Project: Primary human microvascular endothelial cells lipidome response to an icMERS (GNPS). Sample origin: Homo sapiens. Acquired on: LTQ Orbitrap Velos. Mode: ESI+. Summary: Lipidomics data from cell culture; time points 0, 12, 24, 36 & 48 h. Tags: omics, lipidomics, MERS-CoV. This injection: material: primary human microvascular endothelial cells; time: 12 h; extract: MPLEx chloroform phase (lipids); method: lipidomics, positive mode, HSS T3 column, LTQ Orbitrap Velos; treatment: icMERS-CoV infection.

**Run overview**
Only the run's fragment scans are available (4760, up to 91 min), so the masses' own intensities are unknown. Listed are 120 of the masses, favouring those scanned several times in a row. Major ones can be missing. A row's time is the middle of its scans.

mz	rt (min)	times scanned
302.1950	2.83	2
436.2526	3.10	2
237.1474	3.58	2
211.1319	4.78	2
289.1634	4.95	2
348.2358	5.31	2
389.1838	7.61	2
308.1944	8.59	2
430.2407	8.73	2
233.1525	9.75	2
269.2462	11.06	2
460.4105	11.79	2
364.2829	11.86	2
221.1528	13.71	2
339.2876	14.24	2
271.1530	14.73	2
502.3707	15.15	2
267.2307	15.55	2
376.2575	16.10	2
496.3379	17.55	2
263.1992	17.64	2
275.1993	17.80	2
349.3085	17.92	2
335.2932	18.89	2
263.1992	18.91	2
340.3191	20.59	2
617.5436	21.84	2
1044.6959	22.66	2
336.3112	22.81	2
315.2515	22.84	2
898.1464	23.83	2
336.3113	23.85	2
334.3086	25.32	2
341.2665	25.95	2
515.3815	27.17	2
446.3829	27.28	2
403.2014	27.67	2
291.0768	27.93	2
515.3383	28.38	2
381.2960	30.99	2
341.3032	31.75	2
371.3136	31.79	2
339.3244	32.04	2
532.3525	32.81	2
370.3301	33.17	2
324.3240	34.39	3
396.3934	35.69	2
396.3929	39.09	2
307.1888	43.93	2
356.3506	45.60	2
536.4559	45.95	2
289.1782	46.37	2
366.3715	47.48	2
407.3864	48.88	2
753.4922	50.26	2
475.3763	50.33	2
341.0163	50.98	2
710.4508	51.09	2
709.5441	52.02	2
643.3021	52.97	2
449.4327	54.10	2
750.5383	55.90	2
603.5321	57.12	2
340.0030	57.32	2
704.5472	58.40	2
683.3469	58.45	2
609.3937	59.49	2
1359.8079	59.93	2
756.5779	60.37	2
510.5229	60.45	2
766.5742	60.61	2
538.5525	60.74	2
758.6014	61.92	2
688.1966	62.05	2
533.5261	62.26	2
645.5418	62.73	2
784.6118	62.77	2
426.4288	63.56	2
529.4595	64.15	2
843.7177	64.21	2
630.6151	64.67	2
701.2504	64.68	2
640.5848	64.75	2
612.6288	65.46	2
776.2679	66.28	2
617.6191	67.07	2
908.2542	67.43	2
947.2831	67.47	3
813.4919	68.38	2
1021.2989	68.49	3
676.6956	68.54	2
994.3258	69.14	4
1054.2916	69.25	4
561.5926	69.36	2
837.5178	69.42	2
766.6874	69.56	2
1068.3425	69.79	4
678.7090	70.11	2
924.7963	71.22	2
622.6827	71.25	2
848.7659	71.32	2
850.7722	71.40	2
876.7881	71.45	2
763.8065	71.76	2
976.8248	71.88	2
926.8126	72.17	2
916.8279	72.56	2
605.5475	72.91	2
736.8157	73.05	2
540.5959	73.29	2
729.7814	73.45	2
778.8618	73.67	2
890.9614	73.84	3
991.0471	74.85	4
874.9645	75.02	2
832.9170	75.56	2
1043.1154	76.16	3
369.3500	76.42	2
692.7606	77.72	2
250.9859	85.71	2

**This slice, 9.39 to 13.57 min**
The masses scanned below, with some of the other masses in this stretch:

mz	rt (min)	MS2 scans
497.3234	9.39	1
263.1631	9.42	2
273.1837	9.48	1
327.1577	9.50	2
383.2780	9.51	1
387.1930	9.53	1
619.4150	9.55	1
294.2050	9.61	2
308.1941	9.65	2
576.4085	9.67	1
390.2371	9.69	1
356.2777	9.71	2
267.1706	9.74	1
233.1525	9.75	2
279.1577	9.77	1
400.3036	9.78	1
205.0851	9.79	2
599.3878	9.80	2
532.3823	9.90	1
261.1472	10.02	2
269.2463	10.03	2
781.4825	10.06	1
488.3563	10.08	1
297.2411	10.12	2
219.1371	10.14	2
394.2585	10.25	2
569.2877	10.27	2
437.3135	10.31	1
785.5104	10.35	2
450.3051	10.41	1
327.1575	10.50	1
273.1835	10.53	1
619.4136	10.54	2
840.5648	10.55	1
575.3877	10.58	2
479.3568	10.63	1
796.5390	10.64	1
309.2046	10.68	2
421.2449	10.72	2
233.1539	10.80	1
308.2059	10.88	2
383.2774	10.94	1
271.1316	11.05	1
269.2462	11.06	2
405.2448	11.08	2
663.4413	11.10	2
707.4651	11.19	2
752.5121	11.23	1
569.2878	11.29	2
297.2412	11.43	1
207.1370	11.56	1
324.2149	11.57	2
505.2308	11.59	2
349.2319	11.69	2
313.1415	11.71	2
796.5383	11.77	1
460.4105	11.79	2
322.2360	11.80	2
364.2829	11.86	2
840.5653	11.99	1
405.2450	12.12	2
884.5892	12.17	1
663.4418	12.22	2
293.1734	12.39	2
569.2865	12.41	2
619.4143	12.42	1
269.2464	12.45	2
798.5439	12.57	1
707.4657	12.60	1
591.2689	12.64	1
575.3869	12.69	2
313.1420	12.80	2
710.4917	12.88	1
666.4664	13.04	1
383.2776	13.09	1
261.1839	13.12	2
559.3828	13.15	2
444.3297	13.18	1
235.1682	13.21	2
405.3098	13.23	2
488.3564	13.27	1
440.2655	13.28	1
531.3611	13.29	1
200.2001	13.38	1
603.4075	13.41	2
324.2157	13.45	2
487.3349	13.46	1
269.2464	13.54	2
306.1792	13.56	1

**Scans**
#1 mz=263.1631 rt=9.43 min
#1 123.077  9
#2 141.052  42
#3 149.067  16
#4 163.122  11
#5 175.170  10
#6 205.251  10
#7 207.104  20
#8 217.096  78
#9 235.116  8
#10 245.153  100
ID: The ion is C16H23O3+. Some main peaks are unassigned, so the spectrum may be mixed.

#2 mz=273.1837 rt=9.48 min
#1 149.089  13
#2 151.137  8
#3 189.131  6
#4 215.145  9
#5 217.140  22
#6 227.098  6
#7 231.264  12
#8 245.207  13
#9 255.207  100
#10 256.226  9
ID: Ion formula probably C18H25O2+. A better scan would help confirm this. Some main peaks are unassigned, so the spectrum may be mixed.

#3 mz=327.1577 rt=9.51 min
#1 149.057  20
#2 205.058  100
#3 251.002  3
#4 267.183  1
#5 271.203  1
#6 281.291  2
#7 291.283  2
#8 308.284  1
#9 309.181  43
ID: Ion formula probably C20H23O4+. A better scan would help confirm this. Some main peaks are unassigned, so the spectrum may be mixed.

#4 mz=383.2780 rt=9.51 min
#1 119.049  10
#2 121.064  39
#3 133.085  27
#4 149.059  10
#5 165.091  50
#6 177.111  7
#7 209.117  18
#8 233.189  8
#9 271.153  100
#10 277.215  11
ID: [M+H]+ of C22H38O5, probably Triton X-45(n=4), CC(C)(C)CC(C)(C)c1ccc(OCCOCCOCCOCCO)cc1. Likely class: Benzene and substituted derivatives.
Annotated peaks: 277.215 = C18H29O2+; 271.153 = C14H23O5+; 233.189 = C16H25O+; 209.117 = C12H17O3+; 165.091 = C10H13O2+; 149.059 = C9H9O2+; 121.064 = C8H9O+; 119.049 = C8H7O+
Candidates for C22H38O5 [M+H]+, with the chance of each: Triton X-45(n=4), CC(C)(C)CC(C)(C)c1ccc(OCCOCCOCCOCCO)cc1: 75%; other: 25%

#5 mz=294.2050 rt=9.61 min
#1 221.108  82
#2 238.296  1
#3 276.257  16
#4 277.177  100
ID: The ion is C17H28NO3+. A better scan would help confirm this.

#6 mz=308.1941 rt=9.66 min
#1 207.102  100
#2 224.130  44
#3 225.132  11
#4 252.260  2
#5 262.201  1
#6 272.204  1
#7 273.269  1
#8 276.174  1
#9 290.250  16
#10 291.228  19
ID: Ion C16H26N3O3+, likely [M+H]+ of C16H25N3O3; structure open. A better scan would help confirm this.
Annotated peaks: 224.130 = C15H16N2+•; 207.102 = C12H15O3+

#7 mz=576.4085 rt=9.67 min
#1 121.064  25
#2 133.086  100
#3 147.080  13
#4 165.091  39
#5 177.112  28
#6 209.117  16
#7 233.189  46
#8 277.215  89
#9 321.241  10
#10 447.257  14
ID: [M+NH4]+ of C30H54O9; best candidate, uncertain: Anapoe-X-114, CC(C)(C)CC(C)(C)c1ccc(OCCOCCOCCOCCOCCOCCOCCOCCO)cc1. Likely class: Benzene and substituted derivatives.
Annotated peaks: 447.257 = C22H39O9+; 277.215 = C18H29O2+; 233.189 = C16H25O+; 209.117 = C12H17O3+; 177.112 = C8H17O4+; 165.091 = C10H13O2+; 147.080 = C10H11O+; 133.086 = C6H13O3+; 121.064 = C8H9O+
Candidates for C30H54O9 [M+NH4]+, with the chance of each: Anapoe-X-114, CC(C)(C)CC(C)(C)c1ccc(OCCOCCOCCOCCOCCOCCOCCOCCO)cc1: 61%; other: 39%

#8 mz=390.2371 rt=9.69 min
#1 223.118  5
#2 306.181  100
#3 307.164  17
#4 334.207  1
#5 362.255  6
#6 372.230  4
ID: Formula candidates: C19H37NO5P+ 0.11. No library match.

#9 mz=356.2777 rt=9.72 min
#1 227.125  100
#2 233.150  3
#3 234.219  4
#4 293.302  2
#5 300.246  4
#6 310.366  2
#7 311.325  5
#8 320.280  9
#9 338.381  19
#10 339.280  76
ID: Ion formula probably C20H38NO4+. A better scan would help confirm this. Some main peaks are unassigned, so the spectrum may be mixed.

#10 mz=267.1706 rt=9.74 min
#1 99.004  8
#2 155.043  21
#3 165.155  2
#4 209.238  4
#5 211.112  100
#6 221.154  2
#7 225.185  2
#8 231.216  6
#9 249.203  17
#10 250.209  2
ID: Ion formula probably C12H28O4P+. Some main peaks are unassigned, so the spectrum may be mixed.

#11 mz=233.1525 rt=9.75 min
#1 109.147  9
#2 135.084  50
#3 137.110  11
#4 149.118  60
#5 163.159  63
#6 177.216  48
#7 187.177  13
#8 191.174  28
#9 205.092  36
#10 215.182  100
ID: The ion is C15H21O2+. A better scan would help confirm this. Some main peaks are unassigned, so the spectrum may be mixed.

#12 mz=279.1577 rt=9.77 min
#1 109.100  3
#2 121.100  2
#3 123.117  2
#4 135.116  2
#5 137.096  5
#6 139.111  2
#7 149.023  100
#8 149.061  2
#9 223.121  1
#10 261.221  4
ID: Ion C16H23O4+, likely [M+H]+ of C16H22O4; structure open. Likely class: Benzene and substituted derivatives.
Annotated peaks: 149.023 = C8H5O3+; 137.096 = C9H13O+

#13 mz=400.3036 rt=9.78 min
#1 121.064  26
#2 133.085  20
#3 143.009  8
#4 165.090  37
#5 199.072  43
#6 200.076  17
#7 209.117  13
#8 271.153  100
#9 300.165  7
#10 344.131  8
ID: [M+NH4]+ of C22H38O5; best candidate, uncertain: Triton X-45(n=4), CC(C)(C)CC(C)(C)c1ccc(OCCOCCOCCOCCO)cc1. Likely class: Benzene and substituted derivatives.
Annotated peaks: 271.153 = C14H23O5+; 209.117 = C12H17O3+; 165.090 = C10H13O2+; 121.064 = C8H9O+
Candidates for C22H38O5 [M+NH4]+, with the chance of each: Triton X-45(n=4), CC(C)(C)CC(C)(C)c1ccc(OCCOCCOCCOCCO)cc1: 70%; other: 30%

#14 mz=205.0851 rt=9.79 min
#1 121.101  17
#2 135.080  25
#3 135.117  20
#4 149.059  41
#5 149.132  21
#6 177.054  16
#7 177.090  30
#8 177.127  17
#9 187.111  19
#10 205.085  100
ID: Ion formula probably C12H13O3+.
Annotated peaks: 205.085 = C12H13O3+ precursor; 177.090 = C11H13O2+ loss of CO; 177.054 = C10H9O3+ loss of C2H4; 149.059 = C9H9O2+ loss of C3H4O; 135.080 = C9H11O+ loss of C3H2O2; 121.101 = C9H13+ loss of C3O3
Candidates for C12H14O4 [M+H-H2O]+, with the chance of each: 4-(4-ethoxyphenyl)-4-oxobutanoic acid, CCOc1ccc(C(=O)CCC(=O)O)cc1: 17%; other: 83%

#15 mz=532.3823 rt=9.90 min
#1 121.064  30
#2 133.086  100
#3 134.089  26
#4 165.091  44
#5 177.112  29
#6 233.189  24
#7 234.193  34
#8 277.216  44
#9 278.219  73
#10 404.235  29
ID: Tentatively CC(C)(C)CC(C)(C)c1ccc(OCCOCCOCCOCCOCCOCCOCCO)cc1 or a related isomer (C28H50O8, [M+NH4]+). Likely class: Benzene and substituted derivatives.
Annotated peaks: 277.216 = C18H29O2+; 233.189 = C16H25O+; 165.091 = C10H13O2+; 121.064 = C8H9O+
Candidates for C28H50O8 [M+NH4]+, with the chance of each: CC(C)(C)CC(C)(C)c1ccc(OCCOCCOCCOCCOCCOCCOCCO)cc1: 42%; CCCCCC(C)(C)c1ccc(OCCOCCOCCOCCOCCOCCOCCO)cc1: 3%; other: 55%

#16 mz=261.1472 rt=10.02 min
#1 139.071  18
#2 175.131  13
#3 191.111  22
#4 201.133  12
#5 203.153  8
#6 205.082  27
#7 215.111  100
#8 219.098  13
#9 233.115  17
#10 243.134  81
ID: Ion formula probably C16H21O3+. Some main peaks are unassigned, so the spectrum may be mixed.

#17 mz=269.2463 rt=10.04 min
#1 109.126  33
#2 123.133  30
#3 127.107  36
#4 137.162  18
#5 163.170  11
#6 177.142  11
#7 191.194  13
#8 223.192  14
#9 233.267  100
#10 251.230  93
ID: The ion is C17H33O2+. A better scan would help confirm this. Some main peaks are unassigned, so the spectrum may be mixed.

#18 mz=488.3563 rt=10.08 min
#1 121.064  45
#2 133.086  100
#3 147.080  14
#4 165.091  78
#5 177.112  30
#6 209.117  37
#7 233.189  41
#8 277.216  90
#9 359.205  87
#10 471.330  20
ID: [M+NH4]+ of C26H46O7, probably CC(C)(C)CC(C)(C)c1ccc(OCCOCCOCCOCCOCCOCCO)cc1. Likely class: Benzene and substituted derivatives.
Annotated peaks: 471.330 = C26H47O7+ loss of NH3; 359.205 = C18H31O7+; 233.189 = C16H25O+; 209.117 = C12H17O3+; 165.091 = C10H13O2+; 147.080 = C10H11O+; 121.064 = C8H9O+
Candidates for C26H46O7 [M+NH4]+, with the chance of each: CC(C)(C)CC(C)(C)c1ccc(OCCOCCOCCOCCOCCOCCO)cc1: 73%; other: 27%

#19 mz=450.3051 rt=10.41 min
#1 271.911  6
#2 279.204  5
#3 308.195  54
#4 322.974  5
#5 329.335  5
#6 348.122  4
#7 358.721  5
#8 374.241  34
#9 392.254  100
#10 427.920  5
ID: Formula: undetermined. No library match.

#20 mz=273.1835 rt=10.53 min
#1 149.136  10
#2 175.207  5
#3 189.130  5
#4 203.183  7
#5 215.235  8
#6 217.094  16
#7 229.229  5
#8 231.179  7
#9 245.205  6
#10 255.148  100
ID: Ion formula probably C18H25O2+. A better scan would help confirm this. Some main peaks are unassigned, so the spectrum may be mixed.

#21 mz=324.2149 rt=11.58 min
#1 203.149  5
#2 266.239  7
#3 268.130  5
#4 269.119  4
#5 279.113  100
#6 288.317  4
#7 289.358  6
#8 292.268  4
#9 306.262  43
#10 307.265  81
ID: Ion formula probably C18H30NO4+. A better scan would help confirm this. Some main peaks are unassigned, so the spectrum may be mixed.

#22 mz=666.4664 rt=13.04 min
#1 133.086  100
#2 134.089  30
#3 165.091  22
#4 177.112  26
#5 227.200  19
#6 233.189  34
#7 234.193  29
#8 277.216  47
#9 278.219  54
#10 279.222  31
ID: Ion formula probably C34H66NO11+. What was isolated is the M+2 isotope of that ion.

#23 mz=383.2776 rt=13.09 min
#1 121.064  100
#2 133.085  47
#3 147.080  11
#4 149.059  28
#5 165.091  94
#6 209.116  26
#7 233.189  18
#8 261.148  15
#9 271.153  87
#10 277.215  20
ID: [M+H]+ of C22H38O5, probably Triton X-45(n=4), CC(C)(C)CC(C)(C)c1ccc(OCCOCCOCCOCCO)cc1.
Annotated peaks: 277.215 = C18H29O2+; 271.153 = C14H23O5+; 233.189 = C16H25O+; 209.116 = C12H17O3+; 165.091 = C10H13O2+; 149.059 = C9H9O2+; 147.080 = C10H11O+; 121.064 = C8H9O+
Candidates for C22H38O5 [M+H]+, with the chance of each: Triton X-45(n=4), CC(C)(C)CC(C)(C)c1ccc(OCCOCCOCCOCCO)cc1: 75%; other: 25%

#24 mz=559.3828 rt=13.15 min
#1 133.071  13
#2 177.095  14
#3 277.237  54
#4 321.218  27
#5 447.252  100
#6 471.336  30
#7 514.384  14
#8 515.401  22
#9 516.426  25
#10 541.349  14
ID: The ion is C30H55O9+. A better scan would help confirm this. Some main peaks are unassigned, so the spectrum may be mixed.

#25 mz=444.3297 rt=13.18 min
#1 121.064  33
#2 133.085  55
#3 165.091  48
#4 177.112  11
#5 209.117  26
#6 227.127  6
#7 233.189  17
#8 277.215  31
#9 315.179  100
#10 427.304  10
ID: [M+NH4]+ of C24H42O6, probably CC(C)(C)CC(C)(C)c1ccc(OCCOCCOCCOCCOCCO)cc1. Likely class: Benzene and substituted derivatives.
Annotated peaks: 427.304 = C24H43O6+ loss of NH3; 315.179 = C16H27O6+; 233.189 = C16H25O+; 227.127 = C12H19O4+; 209.117 = C12H17O3+; 165.091 = C10H13O2+; 121.064 = C8H9O+
Candidates for C24H42O6 [M+NH4]+, with the chance of each: CC(C)(C)CC(C)(C)c1ccc(OCCOCCOCCOCCOCCO)cc1: 71%; CCCCCC(C)(C)c1ccc(OCCOCCOCCOCCOCCO)cc1: 4%; other: 25%

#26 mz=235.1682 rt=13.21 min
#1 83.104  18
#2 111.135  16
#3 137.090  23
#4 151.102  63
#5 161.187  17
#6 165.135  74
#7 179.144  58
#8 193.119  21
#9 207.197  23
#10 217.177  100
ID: The ion is C15H23O2+. A better scan would help confirm this. Some main peaks are unassigned, so the spectrum may be mixed.

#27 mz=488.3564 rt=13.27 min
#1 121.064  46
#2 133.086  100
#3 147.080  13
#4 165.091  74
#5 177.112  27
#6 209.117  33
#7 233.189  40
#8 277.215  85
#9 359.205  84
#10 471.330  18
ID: [M+NH4]+ of C26H46O7, probably CC(C)(C)CC(C)(C)c1ccc(OCCOCCOCCOCCOCCOCCO)cc1. Likely class: Benzene and substituted derivatives.
Annotated peaks: 471.330 = C26H47O7+ loss of NH3; 359.205 = C18H31O7+; 233.189 = C16H25O+; 209.117 = C12H17O3+; 165.091 = C10H13O2+; 147.080 = C10H11O+; 121.064 = C8H9O+
Candidates for C26H46O7 [M+NH4]+, with the chance of each: CC(C)(C)CC(C)(C)c1ccc(OCCOCCOCCOCCOCCOCCO)cc1: 73%; other: 27%

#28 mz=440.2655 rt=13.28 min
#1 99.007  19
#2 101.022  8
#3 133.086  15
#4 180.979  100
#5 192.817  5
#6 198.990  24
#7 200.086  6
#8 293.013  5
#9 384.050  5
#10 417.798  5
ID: [M+NH4]+ of C20H38O7S; probably Docusate, CCCCC(CC)COC(=O)CC(C(=O)OCC(CC)CCCC)S(=O)(=O)O or a near isomer. Likely class: Fatty Acyls.
Annotated peaks: 198.990 = C4H7O7S+; 180.979 = C4H5O6S+; 133.086 = C6H13O3+; 101.022 = C4H5O3+; 99.007 = C4H3O3+
Candidates for C20H38O7S [M+NH4]+, with the chance of each: Docusate, CCCCC(CC)COC(=O)CC(C(=O)OCC(CC)CCCC)S(=O)(=O)O: 25%; 1,4-dioctoxy-1,4-dioxobutane-2-sulfonic acid, CCCCCCCCOC(=O)CC(C(=O)OCCCCCCCC)S(=O)(=O)O: 8%; CCCC(C)C(CC)OC(=O)CC(C(=O)OC(CC)C(C)CCC)S(=O)(=O)O: 6%; 1,4-di(octan-2-yloxy)-1,4-dioxobutane-2-sulfonic acid, CCCCCCC(C)OC(=O)CC(C(=O)OC(C)CCCCCC)S(=O)(=O)O: 5%; 1,4-di(octan-3-yloxy)-1,4-dioxobutane-2-sulfonic acid, CCCCCC(CC)OC(=O)CC(C(=O)OC(CC)CCCCC)S(=O)(=O)O: 4%; other: 52%

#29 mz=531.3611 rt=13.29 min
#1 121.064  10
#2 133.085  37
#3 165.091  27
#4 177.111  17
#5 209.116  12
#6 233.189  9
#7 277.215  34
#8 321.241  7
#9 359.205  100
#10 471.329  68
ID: Ion formula probably C27H51N2O8+.
Annotated peaks: 471.329 = C26H47O7+ loss of CH4N2O; 359.205 = C18H31O7+; 321.241 = C20H33O3+; 277.215 = C18H29O2+; 233.189 = C16H25O+; 209.116 = C12H17O3+; 165.091 = C10H13O2+; 121.064 = C8H9O+
Candidates for C27H47NO8 [M+NH4]+, with the chance of each: CC(C)(C)CC(C)(C)c1ccc(OCCOCCOCCOCCOCCOCCOC(N)=O)cc1 (in silico): 20%; other: 80%

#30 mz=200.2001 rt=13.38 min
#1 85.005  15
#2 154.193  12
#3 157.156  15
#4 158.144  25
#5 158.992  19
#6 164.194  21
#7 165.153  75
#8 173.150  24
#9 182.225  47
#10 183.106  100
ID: Ion formula probably C12H26NO+.

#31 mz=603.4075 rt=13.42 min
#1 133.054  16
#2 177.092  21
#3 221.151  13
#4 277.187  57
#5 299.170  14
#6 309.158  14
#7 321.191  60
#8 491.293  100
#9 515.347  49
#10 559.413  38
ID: Ion formula probably C32H59O10+. A better scan would help confirm this. Some main peaks are unassigned, so the spectrum may be mixed.

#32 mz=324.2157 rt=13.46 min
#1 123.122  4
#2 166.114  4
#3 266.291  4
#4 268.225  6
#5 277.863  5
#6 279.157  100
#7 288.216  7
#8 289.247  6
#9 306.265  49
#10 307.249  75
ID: Ion formula probably C18H30NO4+.

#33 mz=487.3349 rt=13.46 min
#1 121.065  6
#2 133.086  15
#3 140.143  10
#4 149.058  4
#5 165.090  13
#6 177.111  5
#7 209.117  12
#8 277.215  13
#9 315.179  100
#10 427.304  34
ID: By mass alone: 140.143 C9H18N+, 133.086 C6H13O3+, 121.065 C8H9O+. Formula candidates: C25H47N2O7+ 0.28. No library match.

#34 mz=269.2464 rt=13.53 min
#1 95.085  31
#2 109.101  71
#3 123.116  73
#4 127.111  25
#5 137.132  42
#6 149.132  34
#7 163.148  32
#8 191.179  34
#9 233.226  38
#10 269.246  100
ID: Ion C17H33O2+, likely [M+H]+ of C17H32O2; structure open.
Annotated peaks: 269.246 = C17H33O2+ precursor; 233.226 = C17H29+ loss of 2 H2O; 191.179 = C14H23+; 137.132 = C10H17+; 127.111 = C8H15O+; 123.116 = C9H15+; 109.101 = C8H13+; 95.085 = C7H11+

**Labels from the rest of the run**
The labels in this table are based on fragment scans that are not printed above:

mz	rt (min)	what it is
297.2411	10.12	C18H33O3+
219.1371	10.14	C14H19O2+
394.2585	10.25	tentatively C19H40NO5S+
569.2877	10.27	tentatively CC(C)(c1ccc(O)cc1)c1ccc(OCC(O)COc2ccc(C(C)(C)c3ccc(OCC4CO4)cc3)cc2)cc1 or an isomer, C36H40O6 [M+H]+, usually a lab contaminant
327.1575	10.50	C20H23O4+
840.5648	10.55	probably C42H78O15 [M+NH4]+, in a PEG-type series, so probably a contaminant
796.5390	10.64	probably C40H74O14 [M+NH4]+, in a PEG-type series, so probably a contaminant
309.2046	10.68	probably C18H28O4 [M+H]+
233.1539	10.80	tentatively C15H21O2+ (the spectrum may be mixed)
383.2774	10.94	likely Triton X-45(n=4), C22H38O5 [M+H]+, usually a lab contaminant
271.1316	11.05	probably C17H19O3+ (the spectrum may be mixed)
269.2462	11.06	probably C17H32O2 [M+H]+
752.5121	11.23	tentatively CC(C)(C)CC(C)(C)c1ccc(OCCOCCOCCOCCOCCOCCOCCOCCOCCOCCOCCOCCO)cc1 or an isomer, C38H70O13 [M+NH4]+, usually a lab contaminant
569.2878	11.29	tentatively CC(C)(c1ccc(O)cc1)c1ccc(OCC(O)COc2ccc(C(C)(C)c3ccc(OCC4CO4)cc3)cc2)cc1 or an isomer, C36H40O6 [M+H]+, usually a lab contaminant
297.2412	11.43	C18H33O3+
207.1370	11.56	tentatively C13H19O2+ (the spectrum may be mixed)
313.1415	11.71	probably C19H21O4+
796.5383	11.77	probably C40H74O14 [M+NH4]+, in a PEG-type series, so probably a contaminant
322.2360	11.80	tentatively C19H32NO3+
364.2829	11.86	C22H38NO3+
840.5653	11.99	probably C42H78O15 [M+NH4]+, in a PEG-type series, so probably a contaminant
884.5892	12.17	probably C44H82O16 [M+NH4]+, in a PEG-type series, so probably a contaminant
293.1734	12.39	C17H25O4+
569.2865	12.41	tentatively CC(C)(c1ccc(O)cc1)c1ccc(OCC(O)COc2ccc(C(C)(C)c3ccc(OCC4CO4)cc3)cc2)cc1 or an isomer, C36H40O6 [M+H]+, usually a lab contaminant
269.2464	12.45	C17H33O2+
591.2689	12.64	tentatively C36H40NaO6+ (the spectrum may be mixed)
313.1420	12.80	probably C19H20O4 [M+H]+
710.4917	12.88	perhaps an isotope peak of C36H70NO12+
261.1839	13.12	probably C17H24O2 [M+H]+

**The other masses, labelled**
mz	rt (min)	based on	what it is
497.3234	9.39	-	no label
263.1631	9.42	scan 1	probably C16H23O3+ (the spectrum may be mixed)
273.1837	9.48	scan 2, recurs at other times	tentatively C18H25O2+ (the spectrum may be mixed) (perhaps background, or a peak's tail)
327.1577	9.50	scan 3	tentatively C20H23O4+ (the spectrum may be mixed)
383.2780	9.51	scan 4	likely Triton X-45(n=4), C22H38O5 [M+H]+, usually a lab contaminant
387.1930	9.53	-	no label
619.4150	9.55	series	probably an ethoxylated polymer, in a series with steps of C2H4O
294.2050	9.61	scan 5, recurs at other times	probably C17H28NO3+ (perhaps background, or a peak's tail)
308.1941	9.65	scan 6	probably C16H25N3O3 [M+H]+
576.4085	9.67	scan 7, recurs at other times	tentatively Anapoe-X-114, C30H54O9 [M+NH4]+, usually a lab contaminant (perhaps background, or a peak's tail)
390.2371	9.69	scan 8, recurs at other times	no label (perhaps background, or a peak's tail)
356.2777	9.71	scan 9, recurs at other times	tentatively C20H38NO4+ (the spectrum may be mixed) (perhaps background, or a peak's tail)
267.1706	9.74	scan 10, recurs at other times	tentatively C12H28O4P+ (the spectrum may be mixed) (perhaps background, or a peak's tail)
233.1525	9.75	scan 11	probably C15H21O2+ (the spectrum may be mixed)
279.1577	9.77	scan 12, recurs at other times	probably C16H22O4 [M+H]+ (perhaps background, or a peak's tail)
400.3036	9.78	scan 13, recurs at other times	tentatively Triton X-45(n=4), C22H38O5 [M+NH4]+, usually a lab contaminant (perhaps background, or a peak's tail)
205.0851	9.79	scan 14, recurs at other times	tentatively C12H13O3+ (perhaps background, or a peak's tail)
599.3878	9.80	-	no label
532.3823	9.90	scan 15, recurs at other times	tentatively CC(C)(C)CC(C)(C)c1ccc(OCCOCCOCCOCCOCCOCCOCCO)cc1 or an isomer, C28H50O8 [M+NH4]+, usually a lab contaminant (perhaps background, or a peak's tail)
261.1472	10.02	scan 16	tentatively C16H21O3+ (the spectrum may be mixed)
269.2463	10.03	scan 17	probably C17H33O2+ (the spectrum may be mixed)
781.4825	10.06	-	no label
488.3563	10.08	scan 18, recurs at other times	likely CC(C)(C)CC(C)(C)c1ccc(OCCOCCOCCOCCOCCOCCO)cc1, C26H46O7 [M+NH4]+, usually a lab contaminant (perhaps background, or a peak's tail)
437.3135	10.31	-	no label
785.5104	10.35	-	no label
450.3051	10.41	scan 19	no label
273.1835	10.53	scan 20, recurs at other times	tentatively C18H25O2+ (the spectrum may be mixed) (perhaps background, or a peak's tail)
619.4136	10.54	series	probably an ethoxylated polymer, in a series with steps of C2H4O
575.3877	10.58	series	probably an ethoxylated polymer, in a series with steps of C2H4O
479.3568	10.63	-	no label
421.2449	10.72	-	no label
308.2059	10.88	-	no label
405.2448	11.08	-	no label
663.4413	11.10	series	probably an ethoxylated polymer, in a series with steps of C2H4O
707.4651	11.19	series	probably an ethoxylated polymer, in a series with steps of C2H4O
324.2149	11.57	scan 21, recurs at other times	tentatively C18H30NO4+ (the spectrum may be mixed) (perhaps background, or a peak's tail)
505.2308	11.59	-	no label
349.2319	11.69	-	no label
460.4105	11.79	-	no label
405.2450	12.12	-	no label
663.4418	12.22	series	probably an ethoxylated polymer, in a series with steps of C2H4O
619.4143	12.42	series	probably an ethoxylated polymer, in a series with steps of C2H4O
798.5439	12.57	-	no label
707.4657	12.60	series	probably an ethoxylated polymer, in a series with steps of C2H4O
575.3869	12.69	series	probably an ethoxylated polymer, in a series with steps of C2H4O
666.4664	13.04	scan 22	perhaps an isotope peak of C34H66NO11+
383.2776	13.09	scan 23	likely Triton X-45(n=4), C22H38O5 [M+H]+, usually a lab contaminant
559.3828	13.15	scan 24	probably C30H55O9+ (the spectrum may be mixed)
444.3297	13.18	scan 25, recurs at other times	likely CC(C)(C)CC(C)(C)c1ccc(OCCOCCOCCOCCOCCO)cc1, C24H42O6 [M+NH4]+, usually a lab contaminant (perhaps background, or a peak's tail)
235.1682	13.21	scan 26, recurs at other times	probably C15H23O2+ (the spectrum may be mixed) (perhaps background, or a peak's tail)
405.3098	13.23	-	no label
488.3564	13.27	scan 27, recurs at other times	likely CC(C)(C)CC(C)(C)c1ccc(OCCOCCOCCOCCOCCOCCO)cc1, C26H46O7 [M+NH4]+, usually a lab contaminant (perhaps background, or a peak's tail)
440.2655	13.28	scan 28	likely Docusate or an isomer, C20H38O7S [M+NH4]+, usually a lab contaminant
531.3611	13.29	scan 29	tentatively C27H51N2O8+
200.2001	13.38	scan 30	tentatively C12H26NO+
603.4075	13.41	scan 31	tentatively C32H59O10+ (the spectrum may be mixed)
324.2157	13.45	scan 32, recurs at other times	tentatively C18H30NO4+ (perhaps background, or a peak's tail)
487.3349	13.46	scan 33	no label
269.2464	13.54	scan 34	probably C17H32O2 [M+H]+
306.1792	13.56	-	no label